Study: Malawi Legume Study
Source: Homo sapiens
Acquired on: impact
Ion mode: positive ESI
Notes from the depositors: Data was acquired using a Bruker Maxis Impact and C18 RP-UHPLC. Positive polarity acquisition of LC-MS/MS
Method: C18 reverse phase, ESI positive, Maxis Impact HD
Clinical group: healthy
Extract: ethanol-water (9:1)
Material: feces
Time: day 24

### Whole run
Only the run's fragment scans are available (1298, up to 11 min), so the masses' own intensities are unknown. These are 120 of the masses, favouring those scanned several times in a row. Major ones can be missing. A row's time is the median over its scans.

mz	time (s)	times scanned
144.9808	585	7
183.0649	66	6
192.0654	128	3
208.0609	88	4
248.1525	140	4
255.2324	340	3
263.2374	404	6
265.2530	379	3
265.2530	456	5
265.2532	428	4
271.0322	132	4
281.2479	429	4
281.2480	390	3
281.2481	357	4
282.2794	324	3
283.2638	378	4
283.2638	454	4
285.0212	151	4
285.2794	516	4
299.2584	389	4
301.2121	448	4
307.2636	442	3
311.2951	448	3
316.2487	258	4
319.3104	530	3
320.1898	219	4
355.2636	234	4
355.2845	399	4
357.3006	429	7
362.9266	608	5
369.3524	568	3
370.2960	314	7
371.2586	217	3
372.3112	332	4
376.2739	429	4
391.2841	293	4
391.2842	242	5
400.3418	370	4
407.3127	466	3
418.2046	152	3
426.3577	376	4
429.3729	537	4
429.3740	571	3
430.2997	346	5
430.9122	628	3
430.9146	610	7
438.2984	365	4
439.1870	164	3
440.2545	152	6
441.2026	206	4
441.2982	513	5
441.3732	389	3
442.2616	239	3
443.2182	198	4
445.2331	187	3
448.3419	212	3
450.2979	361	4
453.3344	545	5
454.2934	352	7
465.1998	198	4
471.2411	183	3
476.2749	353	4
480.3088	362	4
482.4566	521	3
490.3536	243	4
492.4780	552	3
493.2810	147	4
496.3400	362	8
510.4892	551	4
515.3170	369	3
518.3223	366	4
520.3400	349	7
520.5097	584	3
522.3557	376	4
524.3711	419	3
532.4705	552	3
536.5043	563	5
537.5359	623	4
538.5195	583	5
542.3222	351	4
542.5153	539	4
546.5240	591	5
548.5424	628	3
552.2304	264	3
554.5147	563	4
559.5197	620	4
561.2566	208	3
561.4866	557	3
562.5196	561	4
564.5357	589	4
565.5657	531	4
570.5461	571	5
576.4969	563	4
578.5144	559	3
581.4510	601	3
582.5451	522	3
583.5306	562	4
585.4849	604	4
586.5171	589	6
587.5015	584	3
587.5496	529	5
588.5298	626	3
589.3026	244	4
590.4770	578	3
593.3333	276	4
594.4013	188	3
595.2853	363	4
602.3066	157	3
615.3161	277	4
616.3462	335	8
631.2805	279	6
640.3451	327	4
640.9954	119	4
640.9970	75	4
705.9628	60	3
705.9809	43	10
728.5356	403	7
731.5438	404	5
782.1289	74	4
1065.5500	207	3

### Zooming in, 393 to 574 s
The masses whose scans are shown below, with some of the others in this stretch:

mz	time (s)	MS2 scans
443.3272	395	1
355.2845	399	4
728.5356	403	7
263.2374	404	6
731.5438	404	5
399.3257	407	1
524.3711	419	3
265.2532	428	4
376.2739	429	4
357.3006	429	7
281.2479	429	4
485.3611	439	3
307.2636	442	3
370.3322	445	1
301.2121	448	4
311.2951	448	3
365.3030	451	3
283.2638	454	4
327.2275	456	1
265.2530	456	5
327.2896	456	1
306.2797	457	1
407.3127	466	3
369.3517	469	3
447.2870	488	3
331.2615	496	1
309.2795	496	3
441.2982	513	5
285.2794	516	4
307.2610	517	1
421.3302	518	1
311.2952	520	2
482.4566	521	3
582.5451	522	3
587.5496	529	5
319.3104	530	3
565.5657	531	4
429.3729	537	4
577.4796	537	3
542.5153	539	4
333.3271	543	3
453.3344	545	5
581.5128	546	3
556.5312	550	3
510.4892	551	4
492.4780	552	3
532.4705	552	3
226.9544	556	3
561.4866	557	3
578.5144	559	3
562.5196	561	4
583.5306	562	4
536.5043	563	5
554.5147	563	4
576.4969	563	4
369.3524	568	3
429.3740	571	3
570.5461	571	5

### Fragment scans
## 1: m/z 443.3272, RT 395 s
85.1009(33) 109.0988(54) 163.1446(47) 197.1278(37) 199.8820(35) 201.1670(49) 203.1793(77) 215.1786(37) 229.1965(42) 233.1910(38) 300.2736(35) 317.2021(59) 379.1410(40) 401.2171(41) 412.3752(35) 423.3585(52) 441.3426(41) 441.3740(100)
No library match. No confident formula. Low-mass fragments fit 85.1009 C6H13+.

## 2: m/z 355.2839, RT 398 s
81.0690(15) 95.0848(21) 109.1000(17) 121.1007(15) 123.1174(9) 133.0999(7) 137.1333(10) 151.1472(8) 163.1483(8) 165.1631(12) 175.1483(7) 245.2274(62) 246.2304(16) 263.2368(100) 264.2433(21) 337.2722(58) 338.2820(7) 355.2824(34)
[M+H]+ of MG 18:2, C21H38O4; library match, given at the level the spectrum supports. The chain is known only by its carbons and double bonds. Compound class: monoacylglycerol.
Fragment ions: 81.0690: C6H9+; 95.0848: C7H11+; 121.1007: C9H13+; 123.1174: C9H15+; 151.1472: C11H19+; 163.1483: C12H19+ loss of C9H20O4; 165.1631: C12H21+ loss of C9H18O4; 175.1483: C13H19+; 263.2368: C18H31O+ loss of C3H8O3; 337.2722: C21H37O3+ loss of H2O; 355.2824: precursor

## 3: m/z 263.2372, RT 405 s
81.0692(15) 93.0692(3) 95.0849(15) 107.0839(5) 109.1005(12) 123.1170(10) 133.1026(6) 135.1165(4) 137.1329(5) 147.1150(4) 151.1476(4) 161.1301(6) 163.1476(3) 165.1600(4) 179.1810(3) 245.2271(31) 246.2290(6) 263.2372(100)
Composition C18H31O+; not identified further. Confidence 1.00. Likely class: Fatty Acyls.
Fragment ions: 81.0692: C6H9+ loss of C12H22O; 93.0692: C7H9+ loss of C11H22O; 95.0849: C7H11+ loss of C11H20O; 109.1005: C8H13+ loss of C10H18O; 123.1170: C9H15+ loss of C9H16O; 135.1165: C10H15+ loss of C8H16O; 137.1329: C10H17+ loss of C8H14O; 151.1476: C11H19+ loss of C7H12O; 163.1476: C12H19+ loss of C6H12O; 245.2271: C18H29+ loss of H2O; 263.2372: precursor

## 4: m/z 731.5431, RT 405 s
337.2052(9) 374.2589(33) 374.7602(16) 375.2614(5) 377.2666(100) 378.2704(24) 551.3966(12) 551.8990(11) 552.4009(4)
Composition C42H76NaO8+; not identified further. This scan alone may not settle the call. Confidence 0.92.
Fragment ions: 374.2589: C27H34O+•; 377.2666: C21H38NaO4+

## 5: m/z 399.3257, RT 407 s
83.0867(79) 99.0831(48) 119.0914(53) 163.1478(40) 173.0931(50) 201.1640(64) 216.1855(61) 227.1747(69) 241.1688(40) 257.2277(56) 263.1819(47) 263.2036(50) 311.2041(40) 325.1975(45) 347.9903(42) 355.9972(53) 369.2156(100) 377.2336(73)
Ion formula probably C27H43O2+. This scan alone may not settle the call.

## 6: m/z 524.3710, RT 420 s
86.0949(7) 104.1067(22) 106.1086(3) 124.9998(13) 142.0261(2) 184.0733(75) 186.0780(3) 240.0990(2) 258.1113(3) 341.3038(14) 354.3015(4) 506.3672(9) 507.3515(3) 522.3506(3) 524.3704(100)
[M+H]+ of LPC 18:0, C26H54NO7P (rule-based lipid annotation). Branching and the place of the chain on the backbone are not determined.
Fragment ions: 104.1067: C5H14NO+; 124.9998: C2H6O4P+; 184.0733: C5H15NO4P+; 341.3038: C21H41O3+ loss of C5H14NO4P; 524.3704: precursor

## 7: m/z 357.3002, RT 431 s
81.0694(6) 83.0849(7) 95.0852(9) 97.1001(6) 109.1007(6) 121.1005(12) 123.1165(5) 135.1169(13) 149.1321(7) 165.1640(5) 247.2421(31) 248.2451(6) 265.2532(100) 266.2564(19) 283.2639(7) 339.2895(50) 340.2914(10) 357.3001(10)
MG 18:1, C21H40O4, [M+H]+ (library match). (monoacylglycerol).
Fragment ions: 81.0694: C6H9+; 83.0849: C6H11+; 95.0852: C7H11+; 97.1001: C7H13+; 109.1007: C8H13+; 121.1005: C9H13+; 123.1165: C9H15+; 135.1169: C10H15+; 149.1321: C11H17+; 165.1640: C12H21+ loss of C9H20O4; 247.2421: C18H31+; 265.2532: C18H33O+ loss of C3H8O3; 339.2895: C21H39O3+ loss of H2O; 357.3001: precursor

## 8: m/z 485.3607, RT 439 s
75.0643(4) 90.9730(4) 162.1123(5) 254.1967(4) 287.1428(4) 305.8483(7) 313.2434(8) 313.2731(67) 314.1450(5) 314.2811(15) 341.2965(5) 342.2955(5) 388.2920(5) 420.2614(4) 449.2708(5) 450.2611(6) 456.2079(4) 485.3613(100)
Composition C29H50NaO4+; not identified further. Another ion of the same compound would help confirm this. Confidence 0.91.
Fragment ions: 313.2731: C19H37O3+ loss of C10H13NaO; 485.3613: precursor

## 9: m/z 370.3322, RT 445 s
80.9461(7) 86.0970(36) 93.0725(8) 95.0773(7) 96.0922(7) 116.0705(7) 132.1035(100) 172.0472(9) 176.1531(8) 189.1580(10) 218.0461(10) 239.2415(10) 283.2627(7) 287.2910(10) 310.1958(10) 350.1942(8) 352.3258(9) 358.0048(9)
Composition C22H44NO3+; not identified further. Much of the strong signal is not assigned to this ion.

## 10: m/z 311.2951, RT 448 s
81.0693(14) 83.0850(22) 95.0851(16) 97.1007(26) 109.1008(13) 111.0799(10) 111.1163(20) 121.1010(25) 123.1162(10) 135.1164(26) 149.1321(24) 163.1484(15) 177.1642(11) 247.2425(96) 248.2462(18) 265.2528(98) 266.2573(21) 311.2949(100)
Lipid FA 18:1 ethyl ester (C20H38O2, [M+H]+), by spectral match. Double-bond position and branching are not determined.
Fragment ions: 81.0693: C6H9+; 83.0850: C6H11+; 95.0851: C7H11+; 97.1007: C7H13+; 109.1008: C8H13+; 111.0799: C7H11O+; 111.1163: C8H15+; 121.1010: C9H13+; 123.1162: C9H15+ loss of C11H24O2; 135.1164: C10H15+; 149.1321: C11H17+; 163.1484: C12H19+; 247.2425: C18H31+; 265.2528: C18H33O+ loss of C2H6O; 311.2949: precursor

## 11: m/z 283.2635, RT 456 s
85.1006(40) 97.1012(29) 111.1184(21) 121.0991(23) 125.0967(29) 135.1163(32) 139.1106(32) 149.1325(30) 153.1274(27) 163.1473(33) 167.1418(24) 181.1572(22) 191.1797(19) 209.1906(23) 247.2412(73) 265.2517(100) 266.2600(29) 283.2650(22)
Composition C18H35O2+; not identified further. Confidence 1.00.
Fragment ions: 85.1006: C6H13+ loss of C12H22O2; 97.1012: C7H13+ loss of C11H22O2; 125.0967: C8H13O+ loss of C10H22O; 135.1163: C10H15+; 139.1106: C9H15O+ loss of C9H20O; 149.1325: C11H17+; 153.1274: C10H17O+ loss of C8H18O; 209.1906: C14H25O+ loss of C4H10O; 247.2412: C18H31+ loss of 2 H2O; 265.2517: C18H33O+ loss of H2O; 283.2650: precursor

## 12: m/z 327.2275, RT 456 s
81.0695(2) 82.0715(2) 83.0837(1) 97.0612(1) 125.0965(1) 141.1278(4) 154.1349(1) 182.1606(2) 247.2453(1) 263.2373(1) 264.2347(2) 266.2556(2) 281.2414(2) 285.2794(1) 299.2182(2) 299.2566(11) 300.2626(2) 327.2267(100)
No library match. No confident formula. Low-mass fragments fit 81.0695 C6H9+.

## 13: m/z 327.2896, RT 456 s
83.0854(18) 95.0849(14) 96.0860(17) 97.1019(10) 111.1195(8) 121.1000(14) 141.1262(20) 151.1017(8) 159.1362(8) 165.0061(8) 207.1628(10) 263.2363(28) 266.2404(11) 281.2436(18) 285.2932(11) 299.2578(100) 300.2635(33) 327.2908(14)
Ion formula probably C20H39O3+. Confidence 0.85.
Fragment ions: 83.0854: C6H11+; 95.0849: C7H11+; 97.1019: C7H13+; 121.1000: C9H13+; 263.2363: C18H31O+; 299.2578: C18H35O3+ loss of C2H4; 327.2908: precursor

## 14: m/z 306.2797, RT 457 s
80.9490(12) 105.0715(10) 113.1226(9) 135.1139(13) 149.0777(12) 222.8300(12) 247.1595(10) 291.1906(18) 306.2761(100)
Ion formula probably C20H36NO+. Another ion of the same compound would help confirm this.

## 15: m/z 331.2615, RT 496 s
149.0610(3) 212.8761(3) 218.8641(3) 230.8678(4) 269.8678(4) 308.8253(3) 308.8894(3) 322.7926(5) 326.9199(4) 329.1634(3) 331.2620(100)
Composition C20H36NaO2+; not identified further. Another ion of the same compound would help confirm this.

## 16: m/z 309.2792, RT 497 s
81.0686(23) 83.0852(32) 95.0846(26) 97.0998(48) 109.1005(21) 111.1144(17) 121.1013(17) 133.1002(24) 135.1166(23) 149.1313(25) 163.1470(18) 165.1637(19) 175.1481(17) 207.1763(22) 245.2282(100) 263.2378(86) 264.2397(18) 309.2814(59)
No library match. No confident formula. Mass differences fit C2H6O to 263.2378. Low-mass fragments fit 165.1637 C12H21+, 135.1166 C10H15+, 121.1013 C9H13+, 109.1005 C8H13+, 83.0852 C6H11+.

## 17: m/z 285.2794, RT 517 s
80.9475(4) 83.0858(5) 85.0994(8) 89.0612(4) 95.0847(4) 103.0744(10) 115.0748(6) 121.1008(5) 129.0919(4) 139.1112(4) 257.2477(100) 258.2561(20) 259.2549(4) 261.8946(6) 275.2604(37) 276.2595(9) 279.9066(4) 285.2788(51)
Tentatively ethyl hexadecanoate, CCCCCCCCCCCCCCCC(=O)OCC or a related isomer (C18H36O2, [M+H]+). Confidence 0.69. Likely class: Fatty Acyls.
Fragment ions: 83.0858: C6H11+; 95.0847: C7H11+; 103.0744: C5H11O2+ loss of C13H26; 115.0748: C6H11O2+ loss of C12H26; 121.1008: C9H13+; 139.1112: C9H15O+; 257.2477: C16H33O2+ loss of C2H4; 285.2788: precursor

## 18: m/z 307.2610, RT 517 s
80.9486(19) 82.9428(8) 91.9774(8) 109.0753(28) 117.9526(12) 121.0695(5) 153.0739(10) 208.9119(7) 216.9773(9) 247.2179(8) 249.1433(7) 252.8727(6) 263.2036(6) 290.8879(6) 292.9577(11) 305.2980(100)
Comes out with scan 17, and together they fit one molecule, C18H36O2, as [M+H]+ there and [M+Na]+ here. So this ion is probably C18H36NaO2+.

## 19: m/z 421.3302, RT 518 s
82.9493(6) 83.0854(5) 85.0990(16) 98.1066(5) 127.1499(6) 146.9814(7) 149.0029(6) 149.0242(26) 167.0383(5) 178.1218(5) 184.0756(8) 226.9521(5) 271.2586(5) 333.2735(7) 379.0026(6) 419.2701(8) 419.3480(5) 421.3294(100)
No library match. No confident formula. Low-mass fragments fit 83.0854 C6H11+.

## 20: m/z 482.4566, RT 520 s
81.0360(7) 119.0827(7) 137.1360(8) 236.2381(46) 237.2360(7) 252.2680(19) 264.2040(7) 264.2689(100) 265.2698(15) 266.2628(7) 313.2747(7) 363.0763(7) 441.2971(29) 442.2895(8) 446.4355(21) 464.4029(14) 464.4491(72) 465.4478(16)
ceramide; Cer 30:1;O2; C30H59NO3; [M+H]+.
Fragment ions: 252.2680: C17H34N+; 264.2689: C18H34N+; 446.4355: C30H56NO+ loss of 2 H2O

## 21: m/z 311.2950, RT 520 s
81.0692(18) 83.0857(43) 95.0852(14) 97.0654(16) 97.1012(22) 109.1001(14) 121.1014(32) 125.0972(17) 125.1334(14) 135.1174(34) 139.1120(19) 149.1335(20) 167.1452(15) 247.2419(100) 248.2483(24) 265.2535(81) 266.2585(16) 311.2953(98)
Likely formula C20H38O2 ([M+H]+, ion C20H39O2+). Confidence 0.97. Likely class: Fatty Acyls.
Fragment ions: 81.0692: C6H9+; 83.0857: C6H11+; 95.0852: C7H11+; 97.0654: C6H9O+; 97.1012: C7H13+; 109.1001: C8H13+; 121.1014: C9H13+; 135.1174: C10H15+; 139.1120: C9H15O+ loss of C11H24O; 247.2419: C18H31+; 311.2953: precursor

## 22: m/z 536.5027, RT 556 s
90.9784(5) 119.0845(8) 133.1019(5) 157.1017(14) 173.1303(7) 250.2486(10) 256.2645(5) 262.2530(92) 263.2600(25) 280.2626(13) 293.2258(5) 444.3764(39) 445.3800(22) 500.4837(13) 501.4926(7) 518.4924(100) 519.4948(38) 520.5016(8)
Likely formula C34H65NO3 ([M+H]+, ion C34H66NO3+). Confidence 0.94. Likely class: Sphingolipids.
Fragment ions: 119.0845: C9H11+; 133.1019: C10H13+; 157.1017: C12H13+; 262.2530: C18H32N+; 280.2626: C18H34NO+; 518.4924: C34H64NO2+ loss of H2O

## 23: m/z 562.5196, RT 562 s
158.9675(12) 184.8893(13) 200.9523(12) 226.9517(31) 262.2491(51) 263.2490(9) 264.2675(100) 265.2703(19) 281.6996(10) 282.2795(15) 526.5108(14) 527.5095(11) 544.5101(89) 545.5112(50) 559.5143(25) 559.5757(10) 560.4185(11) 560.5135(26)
ceramide; Cer 18:1;O2/18:2; C36H67NO3; [M+H]+. Double-bond positions are not determined.
Fragment ions: 264.2675: C18H34N+; 282.2795: C18H36NO+

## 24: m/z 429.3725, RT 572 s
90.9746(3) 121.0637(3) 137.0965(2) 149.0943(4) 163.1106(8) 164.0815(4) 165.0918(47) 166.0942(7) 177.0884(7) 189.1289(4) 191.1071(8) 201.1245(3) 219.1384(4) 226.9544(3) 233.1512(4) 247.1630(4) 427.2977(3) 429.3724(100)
Composition C29H49O2+; not identified further. Confidence 0.93.
Fragment ions: 121.0637: C8H9O+; 137.0965: C9H13O+; 163.1106: C11H15O+; 165.0918: C10H13O2+; 191.1071: C12H15O2+; 219.1384: C14H19O2+; 429.3724: precursor

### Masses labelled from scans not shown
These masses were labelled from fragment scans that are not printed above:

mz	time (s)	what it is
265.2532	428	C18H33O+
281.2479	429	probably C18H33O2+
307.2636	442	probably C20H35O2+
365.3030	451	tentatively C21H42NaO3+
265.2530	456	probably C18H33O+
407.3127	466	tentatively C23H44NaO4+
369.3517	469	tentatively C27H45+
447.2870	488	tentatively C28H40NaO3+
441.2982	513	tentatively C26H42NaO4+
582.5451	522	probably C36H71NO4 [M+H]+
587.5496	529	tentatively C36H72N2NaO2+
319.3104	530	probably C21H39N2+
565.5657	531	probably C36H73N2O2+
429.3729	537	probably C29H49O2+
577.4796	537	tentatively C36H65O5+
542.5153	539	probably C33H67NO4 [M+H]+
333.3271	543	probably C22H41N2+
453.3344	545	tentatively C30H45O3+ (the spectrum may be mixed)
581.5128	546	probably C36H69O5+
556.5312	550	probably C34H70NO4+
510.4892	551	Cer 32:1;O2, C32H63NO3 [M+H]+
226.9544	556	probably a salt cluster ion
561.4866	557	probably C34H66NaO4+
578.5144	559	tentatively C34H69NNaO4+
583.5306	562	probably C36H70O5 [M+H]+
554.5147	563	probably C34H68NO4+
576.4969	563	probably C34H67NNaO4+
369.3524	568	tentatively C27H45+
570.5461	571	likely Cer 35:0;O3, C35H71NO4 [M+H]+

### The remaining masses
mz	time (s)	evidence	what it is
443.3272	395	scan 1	unassigned
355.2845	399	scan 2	putatively MG 18:2, C21H38O4 [M+H]+
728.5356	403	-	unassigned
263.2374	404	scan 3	C18H31O+
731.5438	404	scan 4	probably C42H76NaO8+
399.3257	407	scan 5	tentatively C27H43O2+
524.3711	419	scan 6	LPC 18:0, C26H54NO7P [M+H]+
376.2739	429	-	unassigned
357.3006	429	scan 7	putatively MG 18:1, C21H40O4 [M+H]+
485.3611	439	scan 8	probably C29H50NaO4+
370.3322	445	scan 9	probably C22H44NO3+ (the spectrum may be mixed)
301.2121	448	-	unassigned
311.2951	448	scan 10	putatively FA 18:1 ethyl ester, C20H38O2 [M+H]+
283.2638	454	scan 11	C18H35O2+
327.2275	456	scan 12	unassigned
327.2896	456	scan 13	tentatively C20H39O3+
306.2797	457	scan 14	tentatively C20H36NO+
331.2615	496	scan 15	probably C20H36NaO2+
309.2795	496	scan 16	unassigned
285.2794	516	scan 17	tentatively ethyl hexadecanoate or an isomer, C18H36O2 [M+H]+
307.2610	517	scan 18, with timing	probably [M+Na]+ of the molecule that gives 285.2794 (tentatively ethyl hexadecanoate or an isomer)
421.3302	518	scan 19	unassigned
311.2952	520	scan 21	probably C20H38O2 [M+H]+
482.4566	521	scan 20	Cer 30:1;O2, C30H59NO3 [M+H]+
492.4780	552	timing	probably [M+H-H2O]+ of the molecule that gives 510.4892 (Cer 32:1;O2)
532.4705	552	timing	probably [M+Na]+ of the molecule that gives 510.4892 (Cer 32:1;O2)
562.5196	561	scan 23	Cer 18:1;O2/18:2, C36H67NO3 [M+H]+
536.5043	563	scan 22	probably C34H65NO3 [M+H]+
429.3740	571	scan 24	C29H49O2+

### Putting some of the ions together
- At 516 s, 2 masses probably come from one molecule, tentatively ethyl hexadecanoate or an isomer (C18H36O2): 285.2794 [M+H]+ and 307.2610 [M+Na]+.
- At 551 s, 3 masses probably come from one molecule, Cer 32:1;O2 (C32H63NO3): 510.4892 [M+H]+, 532.4705 [M+Na]+ and 492.4780 [M+H-H2O]+.